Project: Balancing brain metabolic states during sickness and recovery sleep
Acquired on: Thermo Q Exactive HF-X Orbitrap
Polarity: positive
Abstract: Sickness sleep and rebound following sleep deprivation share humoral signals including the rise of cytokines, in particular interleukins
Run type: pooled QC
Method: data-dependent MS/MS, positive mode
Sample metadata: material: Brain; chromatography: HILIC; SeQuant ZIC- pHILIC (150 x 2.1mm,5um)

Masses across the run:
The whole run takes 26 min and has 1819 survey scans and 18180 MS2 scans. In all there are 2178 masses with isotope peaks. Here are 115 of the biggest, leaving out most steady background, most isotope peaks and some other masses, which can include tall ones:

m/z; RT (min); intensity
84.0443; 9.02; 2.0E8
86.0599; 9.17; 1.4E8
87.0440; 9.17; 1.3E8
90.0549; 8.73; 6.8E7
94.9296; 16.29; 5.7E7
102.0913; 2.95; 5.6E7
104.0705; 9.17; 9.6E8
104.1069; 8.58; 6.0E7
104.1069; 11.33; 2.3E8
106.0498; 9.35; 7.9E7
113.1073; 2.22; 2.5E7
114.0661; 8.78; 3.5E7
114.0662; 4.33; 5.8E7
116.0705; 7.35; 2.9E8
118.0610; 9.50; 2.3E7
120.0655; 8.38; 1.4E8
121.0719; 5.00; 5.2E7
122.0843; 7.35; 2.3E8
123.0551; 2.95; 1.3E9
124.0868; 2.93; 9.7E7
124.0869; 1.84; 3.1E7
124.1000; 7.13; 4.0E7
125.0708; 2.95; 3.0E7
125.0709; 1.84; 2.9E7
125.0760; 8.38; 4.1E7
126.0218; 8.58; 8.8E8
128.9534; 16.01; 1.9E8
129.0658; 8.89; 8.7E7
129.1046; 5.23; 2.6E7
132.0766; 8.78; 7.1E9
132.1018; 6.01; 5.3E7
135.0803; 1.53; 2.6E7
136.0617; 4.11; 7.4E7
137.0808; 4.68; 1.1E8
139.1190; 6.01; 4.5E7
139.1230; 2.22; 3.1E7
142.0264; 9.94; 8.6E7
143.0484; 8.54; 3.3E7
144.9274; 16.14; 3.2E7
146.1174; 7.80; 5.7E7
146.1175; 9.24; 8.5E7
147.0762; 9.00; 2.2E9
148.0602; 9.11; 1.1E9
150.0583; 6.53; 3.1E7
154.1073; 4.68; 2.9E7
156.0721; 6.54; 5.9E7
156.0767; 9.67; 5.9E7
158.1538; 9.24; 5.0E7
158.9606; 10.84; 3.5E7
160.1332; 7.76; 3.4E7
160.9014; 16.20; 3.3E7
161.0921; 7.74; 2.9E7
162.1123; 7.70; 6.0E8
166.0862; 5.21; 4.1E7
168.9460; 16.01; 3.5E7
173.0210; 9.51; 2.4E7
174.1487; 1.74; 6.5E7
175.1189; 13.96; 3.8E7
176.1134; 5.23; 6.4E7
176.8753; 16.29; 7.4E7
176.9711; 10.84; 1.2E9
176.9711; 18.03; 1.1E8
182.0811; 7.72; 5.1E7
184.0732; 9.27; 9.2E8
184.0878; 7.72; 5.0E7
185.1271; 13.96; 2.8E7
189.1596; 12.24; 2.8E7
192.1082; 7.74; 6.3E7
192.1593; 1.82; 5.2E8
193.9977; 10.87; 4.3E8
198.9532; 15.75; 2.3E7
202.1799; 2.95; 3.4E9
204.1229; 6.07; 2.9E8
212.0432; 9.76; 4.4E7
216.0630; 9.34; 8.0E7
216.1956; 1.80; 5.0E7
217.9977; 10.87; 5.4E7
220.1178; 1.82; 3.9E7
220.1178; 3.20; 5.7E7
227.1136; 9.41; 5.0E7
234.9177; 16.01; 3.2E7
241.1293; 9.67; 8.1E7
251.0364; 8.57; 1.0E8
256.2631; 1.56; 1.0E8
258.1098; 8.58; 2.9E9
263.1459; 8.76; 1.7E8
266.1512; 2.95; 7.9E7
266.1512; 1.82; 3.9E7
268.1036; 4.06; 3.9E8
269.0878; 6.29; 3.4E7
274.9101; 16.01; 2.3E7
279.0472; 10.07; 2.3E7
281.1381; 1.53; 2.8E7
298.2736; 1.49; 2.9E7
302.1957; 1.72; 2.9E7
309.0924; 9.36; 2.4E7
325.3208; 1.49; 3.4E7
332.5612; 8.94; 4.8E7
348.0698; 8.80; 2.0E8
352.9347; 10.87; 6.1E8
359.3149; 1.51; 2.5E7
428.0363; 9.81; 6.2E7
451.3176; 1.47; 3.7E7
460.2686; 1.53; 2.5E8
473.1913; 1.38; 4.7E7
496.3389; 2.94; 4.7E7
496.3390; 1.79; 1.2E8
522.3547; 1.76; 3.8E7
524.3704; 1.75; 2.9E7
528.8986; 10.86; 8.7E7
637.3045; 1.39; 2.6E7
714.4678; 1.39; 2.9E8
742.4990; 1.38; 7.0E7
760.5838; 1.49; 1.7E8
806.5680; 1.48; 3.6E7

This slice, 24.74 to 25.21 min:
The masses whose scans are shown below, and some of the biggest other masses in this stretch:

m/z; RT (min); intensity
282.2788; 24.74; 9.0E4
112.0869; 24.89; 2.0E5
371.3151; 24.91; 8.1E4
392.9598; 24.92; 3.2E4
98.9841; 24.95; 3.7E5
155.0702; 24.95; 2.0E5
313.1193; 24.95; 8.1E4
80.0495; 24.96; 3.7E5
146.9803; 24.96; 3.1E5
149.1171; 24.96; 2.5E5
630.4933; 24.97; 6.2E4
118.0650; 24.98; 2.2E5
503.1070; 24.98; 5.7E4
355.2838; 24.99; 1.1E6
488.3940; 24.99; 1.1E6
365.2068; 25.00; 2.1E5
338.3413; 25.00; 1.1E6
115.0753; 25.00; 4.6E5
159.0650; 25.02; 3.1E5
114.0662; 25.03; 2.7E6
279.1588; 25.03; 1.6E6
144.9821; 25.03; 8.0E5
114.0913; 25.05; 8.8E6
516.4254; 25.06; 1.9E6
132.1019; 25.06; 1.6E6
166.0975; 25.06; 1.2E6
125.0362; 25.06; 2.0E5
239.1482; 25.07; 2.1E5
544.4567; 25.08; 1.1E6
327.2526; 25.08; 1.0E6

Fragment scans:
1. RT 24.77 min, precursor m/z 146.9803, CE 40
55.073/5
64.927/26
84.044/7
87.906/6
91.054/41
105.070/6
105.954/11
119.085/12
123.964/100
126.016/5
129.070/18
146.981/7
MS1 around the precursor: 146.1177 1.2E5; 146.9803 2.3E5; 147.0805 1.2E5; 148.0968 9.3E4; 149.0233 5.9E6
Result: No confident formula. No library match. The spectrum may be mixed.

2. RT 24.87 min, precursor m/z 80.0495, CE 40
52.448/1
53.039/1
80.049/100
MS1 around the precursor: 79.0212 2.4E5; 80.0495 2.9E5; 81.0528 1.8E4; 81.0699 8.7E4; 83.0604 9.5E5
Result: The ion is C5H6N+. May be an in-source fragment.
Peak formulas, by exact mass: 80.049 = C5H6N+ precursor; 53.039 = C4H5+ (HCN lost)

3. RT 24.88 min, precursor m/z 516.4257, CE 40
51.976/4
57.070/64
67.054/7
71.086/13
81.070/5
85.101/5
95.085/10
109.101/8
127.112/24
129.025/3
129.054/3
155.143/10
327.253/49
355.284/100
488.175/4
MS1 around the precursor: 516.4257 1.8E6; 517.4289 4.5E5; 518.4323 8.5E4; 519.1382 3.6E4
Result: C29H58NO6+; most likely C29H54O6 as [M+NH4]+. No structure assigned.
Peak formulas, by exact mass: 355.284 = C21H39O4+; 327.253 = C19H35O4+; 155.143 = C10H19O+; 127.112 = C8H15O+; 109.101 = C8H13+; 95.085 = C7H11+; 85.101 = C6H13+; 81.070 = C6H9+; 71.086 = C5H11+; 67.054 = C5H7+; 57.070 = C4H9+

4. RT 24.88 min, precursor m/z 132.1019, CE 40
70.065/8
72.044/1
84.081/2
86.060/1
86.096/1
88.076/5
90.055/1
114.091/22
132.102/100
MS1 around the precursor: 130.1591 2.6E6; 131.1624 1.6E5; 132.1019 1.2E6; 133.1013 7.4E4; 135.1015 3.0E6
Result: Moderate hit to 4-(2-Hydroxyethyl)morpholine, N1(CCO)CCOCC1; C6H13NO2 as [M+H]+. The formula is firmer than the structure.
Peak formulas, by exact mass: 132.102 = C6H14NO2+ precursor; 114.091 = C6H12NO+ (H2O lost); 88.076 = C4H10NO+ (C2H4O lost); 86.096 = C5H12N+ (CH2O2 lost); 84.081 = C5H10N+ (CH4O2 lost); 70.065 = C4H8N+ (C2H6O2 lost)

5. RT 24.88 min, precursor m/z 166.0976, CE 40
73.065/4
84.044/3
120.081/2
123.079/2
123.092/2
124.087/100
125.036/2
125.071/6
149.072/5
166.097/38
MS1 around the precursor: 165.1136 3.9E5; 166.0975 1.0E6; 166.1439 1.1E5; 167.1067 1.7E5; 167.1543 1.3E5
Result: The ion is C8H12N3O+.
Peak formulas, by exact mass: 166.097 = C8H12N3O+ precursor; 149.072 = C8H9N2O+ (NH3 lost); 125.071 = C6H9N2O+ (C2H3N lost); 124.087 = C6H10N3+ (C2H2O lost); 73.065 = C4H9O+ (C4H3N3 lost)

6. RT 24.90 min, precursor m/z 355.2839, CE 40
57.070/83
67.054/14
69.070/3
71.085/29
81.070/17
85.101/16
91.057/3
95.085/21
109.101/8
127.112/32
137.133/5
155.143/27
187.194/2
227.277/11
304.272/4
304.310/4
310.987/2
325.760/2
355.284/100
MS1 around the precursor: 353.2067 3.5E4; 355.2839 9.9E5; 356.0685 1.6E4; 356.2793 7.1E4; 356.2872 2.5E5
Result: The ion is C21H39O4+. May be an in-source fragment.
Peak formulas, by exact mass: 355.284 = C21H39O4+ precursor; 155.143 = C10H19O+; 137.133 = C10H17+; 127.112 = C8H15O+; 109.101 = C8H13+; 95.085 = C7H11+; 85.101 = C6H13+; 81.070 = C6H9+; 71.085 = C5H11+; 67.054 = C5H7+; 57.070 = C4H9+

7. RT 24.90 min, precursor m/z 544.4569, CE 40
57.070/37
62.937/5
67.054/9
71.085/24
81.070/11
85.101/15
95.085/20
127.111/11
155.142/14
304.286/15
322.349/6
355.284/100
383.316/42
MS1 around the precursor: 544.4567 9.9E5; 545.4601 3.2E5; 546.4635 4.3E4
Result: C31H62NO6+; most likely C31H58O6 as [M+NH4]+. No structure assigned.
Peak formulas, by exact mass: 383.316 = C23H43O4+; 355.284 = C21H39O4+; 155.142 = C10H19O+; 127.111 = C8H15O+; 95.085 = C7H11+; 85.101 = C6H13+; 81.070 = C6H9+; 71.085 = C5H11+; 67.054 = C5H7+; 57.070 = C4H9+

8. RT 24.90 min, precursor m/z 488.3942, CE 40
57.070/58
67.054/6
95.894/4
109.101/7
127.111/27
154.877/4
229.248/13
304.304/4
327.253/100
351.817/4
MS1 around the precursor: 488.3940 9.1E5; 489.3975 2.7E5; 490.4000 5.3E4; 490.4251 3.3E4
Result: The ion is C27H54NO6+. Likely class: Glycerolipids.
Peak formulas, by exact mass: 327.253 = C19H35O4+; 127.111 = C8H15O+; 109.101 = C8H13+; 67.054 = C5H7+; 57.070 = C4H9+

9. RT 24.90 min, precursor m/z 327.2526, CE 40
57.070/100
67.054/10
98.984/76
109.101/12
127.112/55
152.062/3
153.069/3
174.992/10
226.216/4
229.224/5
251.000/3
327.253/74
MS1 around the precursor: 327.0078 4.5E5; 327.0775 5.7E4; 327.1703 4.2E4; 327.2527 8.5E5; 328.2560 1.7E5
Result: The ion is C19H35O4+. May be an in-source fragment.
Peak formulas, by exact mass: 327.253 = C19H35O4+ precursor; 127.112 = C8H15O+; 109.101 = C8H13+; 67.054 = C5H7+; 57.070 = C4H9+

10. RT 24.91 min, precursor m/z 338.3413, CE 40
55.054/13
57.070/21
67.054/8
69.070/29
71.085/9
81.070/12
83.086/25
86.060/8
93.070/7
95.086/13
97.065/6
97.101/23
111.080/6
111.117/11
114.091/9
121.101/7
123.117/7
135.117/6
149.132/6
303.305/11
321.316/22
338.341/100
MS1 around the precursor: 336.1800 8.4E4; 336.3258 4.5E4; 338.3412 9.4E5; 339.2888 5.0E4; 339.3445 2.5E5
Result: Lipid FA 22:1 amide (C22H43NO, [M+H]+), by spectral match.
Peak formulas, by exact mass: 338.341 = C22H44NO+ precursor; 303.305 = C22H39+ (H2O + NH3 lost); 149.132 = C11H17+; 135.117 = C10H15+; 123.117 = C9H15+; 121.101 = C9H13+; 114.091 = C6H12NO+; 111.117 = C8H15+; 111.080 = C7H11O+; 97.101 = C7H13+; 97.065 = C6H9O+; 95.086 = C7H11+; 93.070 = C7H9+; 86.060 = C4H8NO+; 83.086 = C6H11+; 81.070 = C6H9+; 71.085 = C5H11+; 69.070 = C5H9+; 67.054 = C5H7+; 57.070 = C4H9+; 55.054 = C4H7+

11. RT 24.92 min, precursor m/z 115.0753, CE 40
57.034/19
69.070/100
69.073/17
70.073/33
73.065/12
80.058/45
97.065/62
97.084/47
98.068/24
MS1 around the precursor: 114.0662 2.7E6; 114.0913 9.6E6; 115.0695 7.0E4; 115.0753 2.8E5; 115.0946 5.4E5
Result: C6H11O2+; most likely C6H10O2 as [M+H]+. No structure assigned.
Peak formulas, by exact mass: 97.065 = C6H9O+ (H2O lost); 73.065 = C4H9O+ (C2H2O lost); 69.070 = C5H9+ (CH2O2 lost); 57.034 = C3H5O+ (C3H6O lost)
Possible structures for C6H10O2 [M+H]+ (probability): Gamma-Caprolactone, CCC1CCC(=O)O1 (0.11); 3,4-hexanedione, CCC(=O)C(=O)CC (0.05); 5-Hexanolide, CC1CCCC(=O)O1 (0.05); Hexane-2,5-dione, CC(=O)CCC(C)=O (0.04); Allyl propionate, C=CCOC(=O)CC (0.03); none of these (0.72)

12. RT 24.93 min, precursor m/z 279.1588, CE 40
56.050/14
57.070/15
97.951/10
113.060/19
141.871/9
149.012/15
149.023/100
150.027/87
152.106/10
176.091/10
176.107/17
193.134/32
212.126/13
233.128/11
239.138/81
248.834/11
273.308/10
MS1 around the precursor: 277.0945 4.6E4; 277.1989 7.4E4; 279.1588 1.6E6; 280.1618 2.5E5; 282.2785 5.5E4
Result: C16H23O4+; most likely C16H22O4 as [M+H]+. No structure assigned. Much of the strong signal is not assigned to this ion.

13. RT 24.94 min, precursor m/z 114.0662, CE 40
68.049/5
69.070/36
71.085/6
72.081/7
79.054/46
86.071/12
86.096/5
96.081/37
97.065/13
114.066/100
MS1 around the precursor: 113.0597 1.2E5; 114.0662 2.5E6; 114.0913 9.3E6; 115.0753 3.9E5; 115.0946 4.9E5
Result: Tentative composition C4H8N3O+. The call may need more than this one scan. The spectrum may be mixed.

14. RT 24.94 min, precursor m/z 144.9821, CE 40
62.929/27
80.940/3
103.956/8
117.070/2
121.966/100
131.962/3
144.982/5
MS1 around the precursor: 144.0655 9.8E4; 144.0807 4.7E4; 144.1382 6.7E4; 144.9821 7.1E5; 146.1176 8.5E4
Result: Reads as inorganic or metal-containing ion.

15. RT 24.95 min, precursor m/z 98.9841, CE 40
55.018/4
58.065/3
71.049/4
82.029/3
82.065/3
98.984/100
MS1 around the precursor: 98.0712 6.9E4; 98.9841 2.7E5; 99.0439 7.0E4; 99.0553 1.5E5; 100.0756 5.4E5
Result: Tentative composition C2H4KO2+. May be an in-source fragment. The spectrum may be mixed.

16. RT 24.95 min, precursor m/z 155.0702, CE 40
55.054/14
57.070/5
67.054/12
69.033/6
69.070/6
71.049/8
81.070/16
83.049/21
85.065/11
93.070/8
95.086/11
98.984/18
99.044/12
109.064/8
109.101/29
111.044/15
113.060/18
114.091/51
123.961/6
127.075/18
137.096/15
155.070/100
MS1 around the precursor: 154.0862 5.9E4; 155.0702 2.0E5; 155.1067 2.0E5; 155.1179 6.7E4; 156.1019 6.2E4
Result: The ion is C8H11O3+. May be an in-source fragment. The spectrum may be mixed.
Peak formulas, by exact mass: 155.070 = C8H11O3+ precursor; 127.075 = C7H11O2+ (CO lost); 113.060 = C6H9O2+ (C2H2O lost); 111.044 = C6H7O2+ (C2H4O lost); 109.064 = C7H9O+ (CH2O2 lost); 99.044 = C5H7O2+ (C3H4O lost); 93.070 = C7H9+ (CH2O3 lost); 85.065 = C5H9O+ (C3H2O2 lost); 83.049 = C5H7O+ (C3H4O2 lost); 81.070 = C6H9+ (C2H2O3 lost); 71.049 = C4H7O+ (C4H4O2 lost); 69.070 = C5H9+ (C3H2O3 lost); 69.033 = C4H5O+ (C4H6O2 lost); 67.054 = C5H7+ (C3H4O3 lost); 57.070 = C4H9+ (C4H2O3 lost); 55.054 = C4H7+

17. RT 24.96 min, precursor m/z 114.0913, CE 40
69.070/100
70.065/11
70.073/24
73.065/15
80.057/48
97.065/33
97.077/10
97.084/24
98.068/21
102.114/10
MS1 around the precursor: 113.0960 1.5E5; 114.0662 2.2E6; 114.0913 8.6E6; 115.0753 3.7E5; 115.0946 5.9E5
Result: C6H12NO+; most likely C6H11NO as [M+H]+. No structure assigned.
Peak formulas, by exact mass: 97.065 = C6H9O+ (NH3 lost); 73.065 = C4H9O+ (C2H3N lost); 70.065 = C4H8N+ (C2H4O lost); 69.070 = C5H9+ (CH3NO lost)

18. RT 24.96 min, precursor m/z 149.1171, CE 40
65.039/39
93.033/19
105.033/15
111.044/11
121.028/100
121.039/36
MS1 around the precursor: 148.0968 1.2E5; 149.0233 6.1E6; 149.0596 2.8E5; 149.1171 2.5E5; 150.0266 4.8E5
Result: Tentative composition C7H17O3+. The spectrum may be mixed.

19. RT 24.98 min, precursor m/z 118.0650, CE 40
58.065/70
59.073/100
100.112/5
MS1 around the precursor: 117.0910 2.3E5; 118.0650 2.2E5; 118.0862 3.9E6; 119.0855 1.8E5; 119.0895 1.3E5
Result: Tentative composition C8H8N+. The spectrum may be mixed.

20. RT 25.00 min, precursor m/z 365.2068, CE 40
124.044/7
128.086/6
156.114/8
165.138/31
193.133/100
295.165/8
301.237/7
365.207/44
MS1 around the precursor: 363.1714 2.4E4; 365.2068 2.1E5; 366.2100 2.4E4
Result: Candidate ion formulas, none certain: C19H29N2O5+ 0.83. Top candidate: [M+H]+ of C19H28N2O5. Assuming C19H29N2O5+: fragments: 295.165 C15H23N2O4+, 193.133 C11H17N2O+, 165.138 C10H17N2+. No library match.

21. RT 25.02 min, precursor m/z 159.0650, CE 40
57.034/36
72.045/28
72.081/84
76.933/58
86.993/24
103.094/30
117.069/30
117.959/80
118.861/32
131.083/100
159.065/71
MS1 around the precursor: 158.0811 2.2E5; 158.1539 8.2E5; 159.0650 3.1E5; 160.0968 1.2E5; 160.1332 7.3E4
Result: Tentative composition C7H11O4+. May be an in-source fragment. Much of the strong signal is not assigned to this ion.

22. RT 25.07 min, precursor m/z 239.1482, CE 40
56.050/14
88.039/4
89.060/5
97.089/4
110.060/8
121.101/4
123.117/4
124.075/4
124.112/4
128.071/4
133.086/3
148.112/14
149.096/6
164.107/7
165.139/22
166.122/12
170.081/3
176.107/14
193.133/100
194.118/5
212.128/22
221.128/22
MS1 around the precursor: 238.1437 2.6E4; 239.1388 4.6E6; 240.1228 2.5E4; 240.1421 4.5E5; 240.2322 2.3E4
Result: Fragments with one fitting formula: 166.122 C10H16NO+, 165.139 C10H17N2+, 164.107 C10H14NO+, 149.096 C10H13O+, 110.060 C6H8NO+, 56.050 C3H6N+. No confident formula. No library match. The spectrum may be mixed.

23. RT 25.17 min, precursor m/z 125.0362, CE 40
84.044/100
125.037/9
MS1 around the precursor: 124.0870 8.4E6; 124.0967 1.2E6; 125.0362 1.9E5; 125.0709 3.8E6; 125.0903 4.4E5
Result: Tentative composition C5H10KO+. This ion alone may not settle the call. The spectrum may be mixed.

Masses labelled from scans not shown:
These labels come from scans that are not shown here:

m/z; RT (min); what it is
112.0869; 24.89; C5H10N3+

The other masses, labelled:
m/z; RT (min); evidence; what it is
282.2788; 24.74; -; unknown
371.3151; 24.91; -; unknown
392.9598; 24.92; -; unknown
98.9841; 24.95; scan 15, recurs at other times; tentatively C2H4KO2+ (the spectrum may be mixed) (perhaps background, or a peak's tail)
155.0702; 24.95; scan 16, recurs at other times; C8H11O3+ (the spectrum may be mixed) (perhaps background, or a peak's tail)
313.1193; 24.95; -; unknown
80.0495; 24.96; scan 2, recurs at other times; probably C5H6N+ (perhaps background, or a peak's tail)
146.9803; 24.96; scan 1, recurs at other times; unknown (perhaps background, or a peak's tail)
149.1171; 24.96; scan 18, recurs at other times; tentatively C7H17O3+ (the spectrum may be mixed) (perhaps background, or a peak's tail)
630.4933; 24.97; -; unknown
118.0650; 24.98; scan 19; tentatively C8H8N+ (the spectrum may be mixed)
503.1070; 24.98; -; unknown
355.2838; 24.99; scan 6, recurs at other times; C21H39O4+ (perhaps background, or a peak's tail)
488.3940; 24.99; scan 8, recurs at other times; C27H54NO6+ (perhaps background, or a peak's tail)
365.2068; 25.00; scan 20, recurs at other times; unknown (perhaps background, or a peak's tail)
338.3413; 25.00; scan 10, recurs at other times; putatively FA 22:1 amide, C22H43NO [M+H]+, usually a lab contaminant (perhaps background, or a peak's tail)
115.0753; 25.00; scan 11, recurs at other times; probably C6H10O2 [M+H]+ (perhaps background, or a peak's tail)
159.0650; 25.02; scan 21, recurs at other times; tentatively C7H11O4+ (the spectrum may be mixed) (perhaps background, or a peak's tail)
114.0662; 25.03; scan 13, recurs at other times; tentatively C4H8N3O+ (the spectrum may be mixed) (perhaps background, or a peak's tail)
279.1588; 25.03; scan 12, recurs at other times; probably C16H22O4 [M+H]+ (the spectrum may be mixed) (perhaps background, or a peak's tail)
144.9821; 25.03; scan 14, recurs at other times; probably an inorganic or metal-containing ion (perhaps background, or a peak's tail)
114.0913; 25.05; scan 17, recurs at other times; probably C6H11NO [M+H]+ (perhaps background, or a peak's tail)
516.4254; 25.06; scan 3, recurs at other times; probably C29H54O6 [M+NH4]+ (perhaps background, or a peak's tail)
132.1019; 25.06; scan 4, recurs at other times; tentatively 4-(2-Hydroxyethyl)morpholine or an isomer, C6H13NO2 [M+H]+, usually a lab contaminant (perhaps background, or a peak's tail)
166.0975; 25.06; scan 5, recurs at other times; C8H12N3O+ (perhaps background, or a peak's tail)
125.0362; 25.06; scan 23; tentatively C5H10KO+ (the spectrum may be mixed)
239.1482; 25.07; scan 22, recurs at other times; unknown (perhaps background, or a peak's tail)
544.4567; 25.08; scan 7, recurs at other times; probably C31H58O6 [M+NH4]+ (perhaps background, or a peak's tail)
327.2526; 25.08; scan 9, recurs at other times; probably C19H35O4+ (perhaps background, or a peak's tail)